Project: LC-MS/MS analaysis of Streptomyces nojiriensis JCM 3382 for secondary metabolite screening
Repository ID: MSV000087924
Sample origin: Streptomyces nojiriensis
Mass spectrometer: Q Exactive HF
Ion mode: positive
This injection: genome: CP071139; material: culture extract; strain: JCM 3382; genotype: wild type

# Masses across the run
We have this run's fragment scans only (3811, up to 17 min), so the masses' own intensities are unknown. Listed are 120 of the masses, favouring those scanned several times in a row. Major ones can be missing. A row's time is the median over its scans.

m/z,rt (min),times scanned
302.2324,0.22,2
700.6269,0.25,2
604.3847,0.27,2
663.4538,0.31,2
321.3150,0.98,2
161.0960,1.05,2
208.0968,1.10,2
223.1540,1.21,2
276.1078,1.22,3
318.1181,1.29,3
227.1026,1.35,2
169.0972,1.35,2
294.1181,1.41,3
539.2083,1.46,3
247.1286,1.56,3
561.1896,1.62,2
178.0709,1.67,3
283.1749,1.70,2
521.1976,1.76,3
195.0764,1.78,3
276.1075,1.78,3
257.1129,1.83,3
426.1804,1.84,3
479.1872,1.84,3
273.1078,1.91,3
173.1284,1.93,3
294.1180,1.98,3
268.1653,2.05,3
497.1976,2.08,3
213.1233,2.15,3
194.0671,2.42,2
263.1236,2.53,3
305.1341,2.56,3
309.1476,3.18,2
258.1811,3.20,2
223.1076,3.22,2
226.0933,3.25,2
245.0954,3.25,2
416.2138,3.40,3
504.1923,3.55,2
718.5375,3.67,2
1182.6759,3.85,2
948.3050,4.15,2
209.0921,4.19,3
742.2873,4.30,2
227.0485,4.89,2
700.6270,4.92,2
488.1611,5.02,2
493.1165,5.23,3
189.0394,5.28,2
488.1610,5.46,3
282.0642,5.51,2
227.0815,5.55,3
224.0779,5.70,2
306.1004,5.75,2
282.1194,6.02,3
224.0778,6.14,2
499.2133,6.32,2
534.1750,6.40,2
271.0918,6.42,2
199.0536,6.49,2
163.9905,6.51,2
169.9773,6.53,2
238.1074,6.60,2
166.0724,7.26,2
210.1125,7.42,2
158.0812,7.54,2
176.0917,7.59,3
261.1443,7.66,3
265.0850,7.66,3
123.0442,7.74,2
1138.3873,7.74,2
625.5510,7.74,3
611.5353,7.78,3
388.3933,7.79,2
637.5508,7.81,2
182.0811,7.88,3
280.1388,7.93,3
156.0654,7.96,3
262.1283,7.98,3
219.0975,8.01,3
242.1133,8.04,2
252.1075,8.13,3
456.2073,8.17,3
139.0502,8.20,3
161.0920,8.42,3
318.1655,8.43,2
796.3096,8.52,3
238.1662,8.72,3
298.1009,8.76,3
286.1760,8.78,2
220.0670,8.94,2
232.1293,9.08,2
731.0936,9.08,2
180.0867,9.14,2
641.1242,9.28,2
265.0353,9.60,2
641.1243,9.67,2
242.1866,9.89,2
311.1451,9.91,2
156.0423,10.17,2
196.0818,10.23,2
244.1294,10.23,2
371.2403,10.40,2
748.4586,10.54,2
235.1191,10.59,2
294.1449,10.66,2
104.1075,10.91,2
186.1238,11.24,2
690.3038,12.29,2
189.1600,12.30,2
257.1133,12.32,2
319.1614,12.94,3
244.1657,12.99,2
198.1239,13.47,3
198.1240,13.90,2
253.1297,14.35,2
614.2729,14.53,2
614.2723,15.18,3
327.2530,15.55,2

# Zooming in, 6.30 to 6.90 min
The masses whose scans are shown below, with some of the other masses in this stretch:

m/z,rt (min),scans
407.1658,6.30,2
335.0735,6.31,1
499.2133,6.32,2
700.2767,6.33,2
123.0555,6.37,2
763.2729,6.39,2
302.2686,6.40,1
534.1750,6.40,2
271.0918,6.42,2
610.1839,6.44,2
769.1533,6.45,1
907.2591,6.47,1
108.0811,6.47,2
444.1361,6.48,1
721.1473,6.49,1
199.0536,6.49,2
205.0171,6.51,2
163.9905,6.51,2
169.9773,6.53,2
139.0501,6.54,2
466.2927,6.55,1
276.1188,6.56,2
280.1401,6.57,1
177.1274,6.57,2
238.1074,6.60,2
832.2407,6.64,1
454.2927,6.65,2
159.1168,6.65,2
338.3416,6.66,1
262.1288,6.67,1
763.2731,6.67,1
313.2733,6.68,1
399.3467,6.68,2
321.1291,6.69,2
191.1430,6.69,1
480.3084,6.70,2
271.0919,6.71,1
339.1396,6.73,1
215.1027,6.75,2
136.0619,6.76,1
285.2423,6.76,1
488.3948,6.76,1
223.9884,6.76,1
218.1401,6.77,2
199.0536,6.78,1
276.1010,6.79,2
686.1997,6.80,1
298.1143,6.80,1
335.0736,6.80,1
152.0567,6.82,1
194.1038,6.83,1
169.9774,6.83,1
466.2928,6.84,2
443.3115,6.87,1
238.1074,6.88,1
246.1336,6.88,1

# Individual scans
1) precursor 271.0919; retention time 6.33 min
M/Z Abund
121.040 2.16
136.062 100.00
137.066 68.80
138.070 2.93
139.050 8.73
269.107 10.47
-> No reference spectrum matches. Formula: undetermined. Small ions: 139.050 C6H7N2O2+, 136.062 C5H6N5+.

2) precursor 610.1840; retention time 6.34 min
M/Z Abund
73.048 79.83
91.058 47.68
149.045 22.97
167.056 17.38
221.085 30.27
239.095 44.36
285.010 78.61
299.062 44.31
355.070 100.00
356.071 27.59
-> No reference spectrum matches. Formula: undetermined. Small ions: 149.045 C5H9O5+.

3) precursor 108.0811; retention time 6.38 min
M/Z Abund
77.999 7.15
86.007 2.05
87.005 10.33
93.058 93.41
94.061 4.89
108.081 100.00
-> Likely N-Methylaniline, CNc1ccccc1 or a close isomer (C7H9N, [M+H]+).
Candidates for C7H9N [M+H]+, with the chance of each: N-Methylaniline, CNc1ccccc1 0.46; something else 0.54
Fragment ions: 108.081 precursor; 93.058 C6H7N+•

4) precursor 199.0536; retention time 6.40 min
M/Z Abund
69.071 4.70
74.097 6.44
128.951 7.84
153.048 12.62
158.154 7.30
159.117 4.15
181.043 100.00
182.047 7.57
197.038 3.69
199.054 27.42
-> Tentative composition C8H11N2O2S+.
Fragment ions: 199.054 precursor; 181.043 C8H9N2OS+ (H2O lost); 153.048 C7H9N2S+ (CH2O2 lost); 69.071 C5H9+ (C3H2N2O2S lost)

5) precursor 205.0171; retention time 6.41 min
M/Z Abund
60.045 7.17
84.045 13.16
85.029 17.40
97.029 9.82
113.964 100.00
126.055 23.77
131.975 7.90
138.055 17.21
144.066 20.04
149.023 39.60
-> Likely iron adduct ion: FeC7H9N4+.

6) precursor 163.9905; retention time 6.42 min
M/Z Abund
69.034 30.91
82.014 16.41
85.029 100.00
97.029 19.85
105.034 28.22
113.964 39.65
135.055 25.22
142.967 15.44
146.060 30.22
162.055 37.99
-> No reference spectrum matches. Formula: undetermined.

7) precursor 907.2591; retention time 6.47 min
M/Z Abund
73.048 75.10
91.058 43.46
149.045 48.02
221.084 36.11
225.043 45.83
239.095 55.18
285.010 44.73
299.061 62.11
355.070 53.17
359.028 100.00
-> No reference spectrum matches. Formula: undetermined. Small ions: 149.045 C5H9O5+.

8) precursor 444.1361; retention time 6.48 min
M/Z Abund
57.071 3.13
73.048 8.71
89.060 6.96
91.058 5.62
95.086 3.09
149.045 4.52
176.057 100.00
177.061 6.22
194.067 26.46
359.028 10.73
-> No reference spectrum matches. Formula: undetermined. Small ions: 89.060 C4H9O2+.

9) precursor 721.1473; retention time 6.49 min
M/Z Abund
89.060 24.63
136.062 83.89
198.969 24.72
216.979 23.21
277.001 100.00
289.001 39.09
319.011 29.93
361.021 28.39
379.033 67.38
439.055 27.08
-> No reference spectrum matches. Formula: undetermined. Small ions: 136.062 C5H6N5+, 89.060 C4H9O2+.

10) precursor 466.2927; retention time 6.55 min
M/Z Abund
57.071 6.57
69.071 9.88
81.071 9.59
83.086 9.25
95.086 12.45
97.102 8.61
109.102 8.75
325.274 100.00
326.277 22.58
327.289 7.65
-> LPE 17:1, C22H44NO7P, [M+H]+; lysophosphatidylethanolamine by its class-specific fragments. Double-bond position and branching are not determined.
Fragment ions: 109.102 C8H13+; 97.102 C7H13+; 95.086 C7H11+; 83.086 C6H11+; 81.071 C6H9+; 69.071 C5H9+; 57.071 C4H9+

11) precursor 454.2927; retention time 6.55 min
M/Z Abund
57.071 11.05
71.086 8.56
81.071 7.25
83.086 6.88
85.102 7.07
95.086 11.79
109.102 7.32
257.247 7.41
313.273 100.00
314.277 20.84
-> lysophosphatidylethanolamine; LPE 16:0; C21H44NO7P; [M+H]+. The spectrum gives chain length, not branching or attachment site.
Fragment ions: 109.102 C8H13+; 95.086 C7H11+; 85.102 C6H13+; 83.086 C6H11+; 81.071 C6H9+; 71.086 C5H11+; 57.071 C4H9+

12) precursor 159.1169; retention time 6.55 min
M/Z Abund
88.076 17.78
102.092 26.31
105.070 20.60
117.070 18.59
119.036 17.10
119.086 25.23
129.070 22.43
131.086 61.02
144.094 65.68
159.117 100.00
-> The ion is C12H15+.
Fragment ions: 159.117 precursor; 144.094 C11H12+•; 131.086 C10H11+ (C2H4 lost); 129.070 C10H9+ (C2H6 lost); 119.086 C9H11+ (C3H4 lost); 117.070 C9H9+ (C3H6 lost); 105.070 C8H9+ (C4H6 lost)

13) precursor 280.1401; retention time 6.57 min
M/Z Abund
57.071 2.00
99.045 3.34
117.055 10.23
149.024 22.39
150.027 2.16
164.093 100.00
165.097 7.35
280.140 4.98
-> Likely formula C12H17N5O3 ([M+H]+, ion C12H18N5O3+). Likely class: Purine nucleosides.
Fragment ions: 280.140 precursor; 164.093 C7H10N5+ (C5H8O3 lost); 149.024 C8H5O3+ (C4H13N5 lost); 117.055 C5H9O3+ (C7H9N5 lost)

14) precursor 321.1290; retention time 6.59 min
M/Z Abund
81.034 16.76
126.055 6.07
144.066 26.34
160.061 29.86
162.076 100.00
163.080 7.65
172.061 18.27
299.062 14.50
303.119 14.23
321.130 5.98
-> Likely formula C12H20N2O8 ([M+H]+, ion C12H21N2O8+).
Fragment ions: 321.130 precursor; 303.119 C12H19N2O7+ (H2O lost); 172.061 C7H10NO4+ (C5H11NO4 lost); 162.076 C6H12NO4+ (C6H9NO4 lost); 160.061 C6H10NO4+ (C6H11NO4 lost); 144.066 C6H10NO3+ (C6H11NO5 lost); 126.055 C6H8NO2+ (C6H13NO6 lost); 81.034 C5H5O+

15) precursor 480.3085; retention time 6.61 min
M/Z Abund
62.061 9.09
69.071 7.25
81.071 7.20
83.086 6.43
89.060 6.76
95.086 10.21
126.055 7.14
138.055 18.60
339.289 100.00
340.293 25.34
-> [M+H]+ of LPE 18:1, C23H46NO7P (rule-based lipid annotation).
Fragment ions: 138.055 C7H8NO2+; 126.055 C6H8NO2+; 95.086 C7H11+; 89.060 C4H9O2+; 83.086 C6H11+; 81.071 C6H9+; 69.071 C5H9+; 62.061 C2H8NO+

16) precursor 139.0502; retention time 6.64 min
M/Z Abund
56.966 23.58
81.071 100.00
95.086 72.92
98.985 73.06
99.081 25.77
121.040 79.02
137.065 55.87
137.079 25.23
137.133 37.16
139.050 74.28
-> Likely formula C6H6N2O2 ([M+H]+, ion C6H7N2O2+).

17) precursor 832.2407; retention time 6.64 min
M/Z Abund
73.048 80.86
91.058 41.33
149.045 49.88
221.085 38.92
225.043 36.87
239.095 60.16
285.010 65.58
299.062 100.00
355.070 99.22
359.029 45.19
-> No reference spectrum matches. Formula: undetermined. Small ions: 149.045 C5H9O5+.

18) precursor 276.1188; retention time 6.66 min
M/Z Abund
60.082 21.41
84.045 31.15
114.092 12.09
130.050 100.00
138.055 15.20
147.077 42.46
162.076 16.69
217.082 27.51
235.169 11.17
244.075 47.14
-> Tentative composition C10H18N3O6+. Likely class: Carboxylic acids and derivatives.
Fragment ions: 217.082 C8H13N2O5+ (C2H5NO lost); 162.076 C6H12NO4+ (C4H6N2O2 lost); 147.077 C5H11N2O3+ (C5H7NO3 lost); 138.055 C7H8NO2+ (C3H10N2O4 lost); 130.050 C5H8NO3+ (C5H10N2O3 lost); 114.092 C6H12NO+ (C4H6N2O5 lost); 84.045 C4H6NO+ (C6H12N2O5 lost); 60.082 C3H10N+

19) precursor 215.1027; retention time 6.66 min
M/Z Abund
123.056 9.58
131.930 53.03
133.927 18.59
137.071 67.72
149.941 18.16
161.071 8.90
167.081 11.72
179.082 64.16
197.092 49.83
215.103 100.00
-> Likely formula C9H14N2O4 ([M+H]+, ion C9H15N2O4+).
Fragment ions: 215.103 precursor; 197.092 C9H13N2O3+ (H2O lost); 179.082 C9H11N2O2+ (2 H2O lost); 167.081 C8H11N2O2+ (CH4O2 lost); 161.071 C9H9N2O+ (3 H2O lost); 137.071 C7H9N2O+ (C2H6O3 lost); 123.056 C6H7N2O+ (C3H8O3 lost)

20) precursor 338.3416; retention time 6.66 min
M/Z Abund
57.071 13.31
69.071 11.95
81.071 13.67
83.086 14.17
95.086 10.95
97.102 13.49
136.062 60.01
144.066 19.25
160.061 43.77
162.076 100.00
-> Tentative composition C22H44NO+. Much of the strong signal is not assigned to this ion.

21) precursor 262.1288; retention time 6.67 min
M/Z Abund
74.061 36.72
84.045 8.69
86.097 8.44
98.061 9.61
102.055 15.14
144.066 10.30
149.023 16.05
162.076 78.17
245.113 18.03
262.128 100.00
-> Tentative composition C11H20NO6+. Likely class: Carboxylic acids and derivatives.
Candidates for C11H19NO6 [M+H]+, with the chance of each: COC(=O)CCC(NC(=O)OC(C)(C)C)C(=O)O 0.15; Boc-glu-ome, COC(=O)C(CCC(=O)O)NC(=O)OC(C)(C)C 0.07; CC(=O)OCC(C(=O)O)N(C)C(=O)OC(C)(C)C 0.05; something else 0.73
Fragment ions: 262.128 precursor; 162.076 C6H12NO4+ (C5H8O2 lost); 149.023 C8H5O3+; 144.066 C6H10NO3+ (C5H10O3 lost); 102.055 C4H8NO2+ (C7H12O4 lost); 98.061 C5H8NO+ (C6H12O5 lost); 86.097 C5H12N+ (C6H8O6 lost); 84.045 C4H6NO+ (C7H14O5 lost); 74.061 C3H8NO+ (C8H12O5 lost)

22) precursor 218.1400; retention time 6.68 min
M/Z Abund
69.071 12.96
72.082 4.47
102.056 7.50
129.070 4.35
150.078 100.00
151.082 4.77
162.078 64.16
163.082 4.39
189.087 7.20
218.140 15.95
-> Likely formula C11H15N5 ([M+H]+, ion C11H16N5+).
Candidates for C11H15N5 [M+H]+, with the chance of each: 9-methyl-N-(3-methylbut-2-enyl)purin-6-amine, CC(C)=CCNc1ncnc2c1ncn2C 0.38; CC(C)=CCNc1ncnc2c1cnn2C 0.17; N-methyl-N-(3-methylbut-2-enyl)-7H-purin-6-amine, CC(C)=CCN(C)c1ncnc2nc[nH]c12 0.04; 7-methyl-N-(3-methylbut-2-enyl)purin-6-amine, CC(C)=CCNc1ncnc2ncn(C)c12 0.03; something else 0.38
Fragment ions: 218.140 precursor; 162.078 C7H8N5+ (C4H8 lost); 150.078 C6H8N5+ (C5H8 lost); 72.082 C4H10N+ (C7H6N4 lost); 69.071 C5H9+ (C6H7N5 lost)

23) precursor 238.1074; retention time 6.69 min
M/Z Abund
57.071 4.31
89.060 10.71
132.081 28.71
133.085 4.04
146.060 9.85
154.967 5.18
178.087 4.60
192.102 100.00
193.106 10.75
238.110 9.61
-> Likely formula C12H15NO4 ([M+H]+, ion C12H16NO4+). Likely class: Carboxylic acids and derivatives.
Fragment ions: 238.110 precursor; 192.102 C11H14NO2+ (CH2O2 lost); 178.087 C10H12NO2+ (C2H4O2 lost); 146.060 C9H8NO+ (C3H8O3 lost); 132.081 C9H10N+ (C3H6O4 lost); 89.060 C4H9O2+ (C8H7NO2 lost); 57.071 C4H9+ (C8H7NO4 lost)

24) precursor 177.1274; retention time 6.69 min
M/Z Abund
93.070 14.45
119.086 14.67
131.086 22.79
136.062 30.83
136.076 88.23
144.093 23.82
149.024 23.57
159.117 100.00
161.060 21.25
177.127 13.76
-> Likely formula C12H16O ([M+H]+, ion C12H17O+).
Fragment ions: 177.127 precursor; 159.117 C12H15+ (H2O lost); 144.093 C11H12+•; 131.086 C10H11+ (C2H6O lost); 119.086 C9H11+ (C3H6O lost); 93.070 C7H9+ (C5H8O lost)

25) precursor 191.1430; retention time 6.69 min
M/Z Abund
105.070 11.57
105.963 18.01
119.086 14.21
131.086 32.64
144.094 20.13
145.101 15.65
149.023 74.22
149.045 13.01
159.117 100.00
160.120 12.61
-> The ion is C13H19O+.
Fragment ions: 159.117 C12H15+ (CH4O lost); 145.101 C11H13+ (C2H6O lost); 144.094 C11H12+•; 131.086 C10H11+ (C3H8O lost); 119.086 C9H11+ (C4H8O lost); 105.070 C8H9+ (C5H10O lost)

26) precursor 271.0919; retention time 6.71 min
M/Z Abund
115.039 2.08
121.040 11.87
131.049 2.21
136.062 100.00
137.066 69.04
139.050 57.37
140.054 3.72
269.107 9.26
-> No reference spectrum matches. Formula: undetermined. Precursor loses C5H8O4 to 139.050. Small ions: 139.050 C6H7N2O2+, 136.062 C5H6N5+.

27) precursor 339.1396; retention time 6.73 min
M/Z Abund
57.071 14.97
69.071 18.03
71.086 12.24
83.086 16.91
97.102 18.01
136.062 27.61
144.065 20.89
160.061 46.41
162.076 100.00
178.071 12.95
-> The ion is C12H23N2O9+. Another ion of the same compound would help confirm this.
Fragment ions: 178.071 C6H12NO5+ (C6H11NO4 lost); 162.076 C6H12NO4+ (C6H11NO5 lost); 160.061 C6H10NO4+ (C6H13NO5 lost); 144.065 C6H10NO3+ (C6H13NO6 lost); 97.102 C7H13+; 83.086 C6H11+; 71.086 C5H11+; 69.071 C5H9+; 57.071 C4H9+

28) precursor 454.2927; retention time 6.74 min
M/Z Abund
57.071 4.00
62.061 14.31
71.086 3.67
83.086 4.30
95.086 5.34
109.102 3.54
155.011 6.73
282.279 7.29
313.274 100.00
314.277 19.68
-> Lipid: LPE 16:0 (C21H44NO7P, [M+H]+).
Fragment ions: 282.279 C18H36NO+ (C3H9O6P lost); 155.011 C3H8O5P+; 95.086 C7H11+; 83.086 C6H11+; 62.061 C2H8NO+

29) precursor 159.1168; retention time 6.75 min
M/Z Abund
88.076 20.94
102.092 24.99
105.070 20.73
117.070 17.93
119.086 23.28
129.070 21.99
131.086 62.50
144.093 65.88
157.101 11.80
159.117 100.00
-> The ion is C12H15+.
Fragment ions: 159.117 precursor; 144.093 C11H12+•; 131.086 C10H11+ (C2H4 lost); 129.070 C10H9+ (C2H6 lost); 119.086 C9H11+ (C3H4 lost); 117.070 C9H9+ (C3H6 lost); 105.070 C8H9+ (C4H6 lost)

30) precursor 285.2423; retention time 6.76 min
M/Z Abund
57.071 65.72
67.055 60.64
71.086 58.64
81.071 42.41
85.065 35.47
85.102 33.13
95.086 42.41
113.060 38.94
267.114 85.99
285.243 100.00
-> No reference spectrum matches. Formula: undetermined. Small ions: 113.060 C6H9O2+, 95.086 C7H11+, 85.102 C6H13+, 85.065 C5H9O+, 81.071 C6H9+.

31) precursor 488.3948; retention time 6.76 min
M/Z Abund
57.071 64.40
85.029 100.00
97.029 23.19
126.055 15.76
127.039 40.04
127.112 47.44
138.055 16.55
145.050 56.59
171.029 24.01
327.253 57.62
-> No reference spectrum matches. Formula: undetermined. Small ions: 171.029 C7H7O5+, 138.055 C7H8NO2+, 127.112 C8H15O+, 127.039 C6H7O3+, 126.055 C6H8NO2+, 97.029 C5H5O2+, 85.029 C4H5O2+.

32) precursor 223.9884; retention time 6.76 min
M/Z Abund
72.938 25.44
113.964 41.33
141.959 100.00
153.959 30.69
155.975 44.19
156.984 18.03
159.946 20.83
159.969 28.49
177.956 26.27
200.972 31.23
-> Reads as inorganic or metal-containing ion.

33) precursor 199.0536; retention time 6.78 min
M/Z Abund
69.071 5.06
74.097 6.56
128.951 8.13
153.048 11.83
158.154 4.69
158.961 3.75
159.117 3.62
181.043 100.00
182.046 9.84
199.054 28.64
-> Tentative composition C8H11N2O2S+.
Fragment ions: 199.054 precursor; 181.043 C8H9N2OS+ (H2O lost); 153.048 C7H9N2S+ (CH2O2 lost); 69.071 C5H9+ (C3H2N2O2S lost)

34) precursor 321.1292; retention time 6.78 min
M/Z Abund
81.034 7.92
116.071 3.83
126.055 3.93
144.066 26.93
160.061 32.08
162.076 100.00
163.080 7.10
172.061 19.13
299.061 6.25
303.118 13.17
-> Likely formula C12H20N2O8 ([M+H]+, ion C12H21N2O8+).
Fragment ions: 172.061 C7H10NO4+ (C5H11NO4 lost); 162.076 C6H12NO4+ (C6H9NO4 lost); 160.061 C6H10NO4+ (C6H11NO4 lost); 144.066 C6H10NO3+ (C6H11NO5 lost); 81.034 C5H5O+

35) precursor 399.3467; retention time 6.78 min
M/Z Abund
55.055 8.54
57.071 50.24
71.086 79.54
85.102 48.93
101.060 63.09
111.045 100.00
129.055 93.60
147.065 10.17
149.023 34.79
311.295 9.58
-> Likely formula C24H46O4 ([M+H]+, ion C24H47O4+).
Candidates for C24H46O4 [M+H]+, with the chance of each: bis(7-methyloctyl) hexanedioate, CC(C)CCCCCCOC(=O)CCCCC(=O)OCCCCCCC(C)C 0.16; dinonyl hexanedioate, CCCCCCCCCOC(=O)CCCCC(=O)OCCCCCCCCC 0.03; something else 0.81
Fragment ions: 311.295 C20H39O2+ (C4H8O2 lost); 147.065 C6H11O4+; 129.055 C6H9O3+; 111.045 C6H7O2+; 101.060 C5H9O2+; 85.102 C6H13+; 71.086 C5H11+; 57.071 C4H9+; 55.055 C4H7+

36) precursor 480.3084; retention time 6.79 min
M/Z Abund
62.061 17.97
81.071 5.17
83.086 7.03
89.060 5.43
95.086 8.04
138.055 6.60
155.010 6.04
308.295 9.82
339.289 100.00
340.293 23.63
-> Lipid: LPE 18:1 (C23H46NO7P, [M+H]+).
Fragment ions: 308.295 C20H38NO+ (C3H9O6P lost); 155.010 C3H8O5P+; 138.055 C7H8NO2+; 95.086 C7H11+; 89.060 C4H9O2+; 83.086 C6H11+; 81.071 C6H9+; 62.061 C2H8NO+

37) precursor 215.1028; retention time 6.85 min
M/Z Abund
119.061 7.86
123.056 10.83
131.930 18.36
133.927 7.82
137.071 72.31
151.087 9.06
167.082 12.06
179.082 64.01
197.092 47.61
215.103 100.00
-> The ion is C9H15N2O4+.
Fragment ions: 215.103 precursor; 197.092 C9H13N2O3+ (H2O lost); 179.082 C9H11N2O2+ (2 H2O lost); 167.082 C8H11N2O2+ (CH4O2 lost); 151.087 C8H11N2O+ (CH2O2 + H2O lost); 137.071 C7H9N2O+ (C2H6O3 lost); 123.056 C6H7N2O+ (C3H8O3 lost); 119.061 C7H7N2+

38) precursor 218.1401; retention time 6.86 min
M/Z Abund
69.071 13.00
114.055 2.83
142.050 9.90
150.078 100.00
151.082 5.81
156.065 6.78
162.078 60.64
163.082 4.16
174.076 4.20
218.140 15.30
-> Likely formula C11H15N5 ([M+H]+, ion C11H16N5+).
Candidates for C11H15N5 [M+H]+, with the chance of each: 9-methyl-N-(3-methylbut-2-enyl)purin-6-amine, CC(C)=CCNc1ncnc2c1ncn2C 0.38; CC(C)=CCNc1ncnc2c1cnn2C 0.17; N-methyl-N-(3-methylbut-2-enyl)-7H-purin-6-amine, CC(C)=CCN(C)c1ncnc2nc[nH]c12 0.04; 7-methyl-N-(3-methylbut-2-enyl)purin-6-amine, CC(C)=CCNc1ncnc2ncn(C)c12 0.03; something else 0.38
Fragment ions: 218.140 precursor; 162.078 C7H8N5+ (C4H8 lost); 150.078 C6H8N5+ (C5H8 lost); 69.071 C5H9+ (C6H7N5 lost)

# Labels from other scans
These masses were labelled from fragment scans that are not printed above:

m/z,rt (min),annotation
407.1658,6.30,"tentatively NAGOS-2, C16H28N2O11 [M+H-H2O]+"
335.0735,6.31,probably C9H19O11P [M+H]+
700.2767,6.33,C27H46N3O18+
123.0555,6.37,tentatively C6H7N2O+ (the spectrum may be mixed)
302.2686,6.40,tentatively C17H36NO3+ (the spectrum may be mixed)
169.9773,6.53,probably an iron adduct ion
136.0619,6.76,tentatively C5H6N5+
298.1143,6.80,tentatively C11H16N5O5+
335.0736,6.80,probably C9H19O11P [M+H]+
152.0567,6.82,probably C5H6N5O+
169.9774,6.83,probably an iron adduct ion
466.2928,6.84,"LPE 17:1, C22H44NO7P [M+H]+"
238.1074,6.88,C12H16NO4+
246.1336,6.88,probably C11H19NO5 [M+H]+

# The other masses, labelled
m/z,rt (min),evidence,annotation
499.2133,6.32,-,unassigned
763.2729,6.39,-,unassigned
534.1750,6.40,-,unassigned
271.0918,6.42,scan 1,unassigned
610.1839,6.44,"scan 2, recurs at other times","unassigned (perhaps background, or a peak's tail)"
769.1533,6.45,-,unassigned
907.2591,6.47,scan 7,unassigned
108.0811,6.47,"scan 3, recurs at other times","likely N-Methylaniline or an isomer, C7H9N [M+H]+ (perhaps background, or a peak's tail)"
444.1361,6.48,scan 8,unassigned
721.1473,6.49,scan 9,unassigned
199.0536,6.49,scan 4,tentatively C8H11N2O2S+
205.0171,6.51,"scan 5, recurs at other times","probably an iron adduct ion (perhaps background, or a peak's tail)"
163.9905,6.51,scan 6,unassigned
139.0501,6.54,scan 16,probably C6H6N2O2 [M+H]+
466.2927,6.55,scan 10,"LPE 17:1, C22H44NO7P [M+H]+"
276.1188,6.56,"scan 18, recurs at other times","tentatively C10H18N3O6+ (perhaps background, or a peak's tail)"
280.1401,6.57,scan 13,probably C12H17N5O3 [M+H]+
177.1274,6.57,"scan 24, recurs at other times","probably C12H16O [M+H]+ (perhaps background, or a peak's tail)"
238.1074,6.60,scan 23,probably C12H15NO4 [M+H]+
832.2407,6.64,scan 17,unassigned
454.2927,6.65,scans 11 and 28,"LPE 16:0, C21H44NO7P [M+H]+"
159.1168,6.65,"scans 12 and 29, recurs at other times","C12H15+ (perhaps background, or a peak's tail)"
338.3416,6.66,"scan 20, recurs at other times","tentatively C22H44NO+ (the spectrum may be mixed) (perhaps background, or a peak's tail)"
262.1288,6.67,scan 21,tentatively C11H20NO6+
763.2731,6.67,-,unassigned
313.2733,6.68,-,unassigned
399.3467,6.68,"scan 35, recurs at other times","probably C24H46O4 [M+H]+ (perhaps background, or a peak's tail)"
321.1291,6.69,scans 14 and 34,probably C12H20N2O8 [M+H]+
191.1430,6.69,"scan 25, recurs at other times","C13H19O+ (perhaps background, or a peak's tail)"
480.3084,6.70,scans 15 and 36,"LPE 18:1, C23H46NO7P [M+H]+"
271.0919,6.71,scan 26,unassigned
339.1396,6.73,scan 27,probably C12H23N2O9+
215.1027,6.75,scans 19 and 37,probably C9H14N2O4 [M+H]+
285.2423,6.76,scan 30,unassigned
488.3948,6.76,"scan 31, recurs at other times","unassigned (perhaps background, or a peak's tail)"
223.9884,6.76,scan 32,probably an inorganic or metal-containing ion
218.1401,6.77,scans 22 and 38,probably C11H15N5 [M+H]+
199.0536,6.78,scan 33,tentatively C8H11N2O2S+
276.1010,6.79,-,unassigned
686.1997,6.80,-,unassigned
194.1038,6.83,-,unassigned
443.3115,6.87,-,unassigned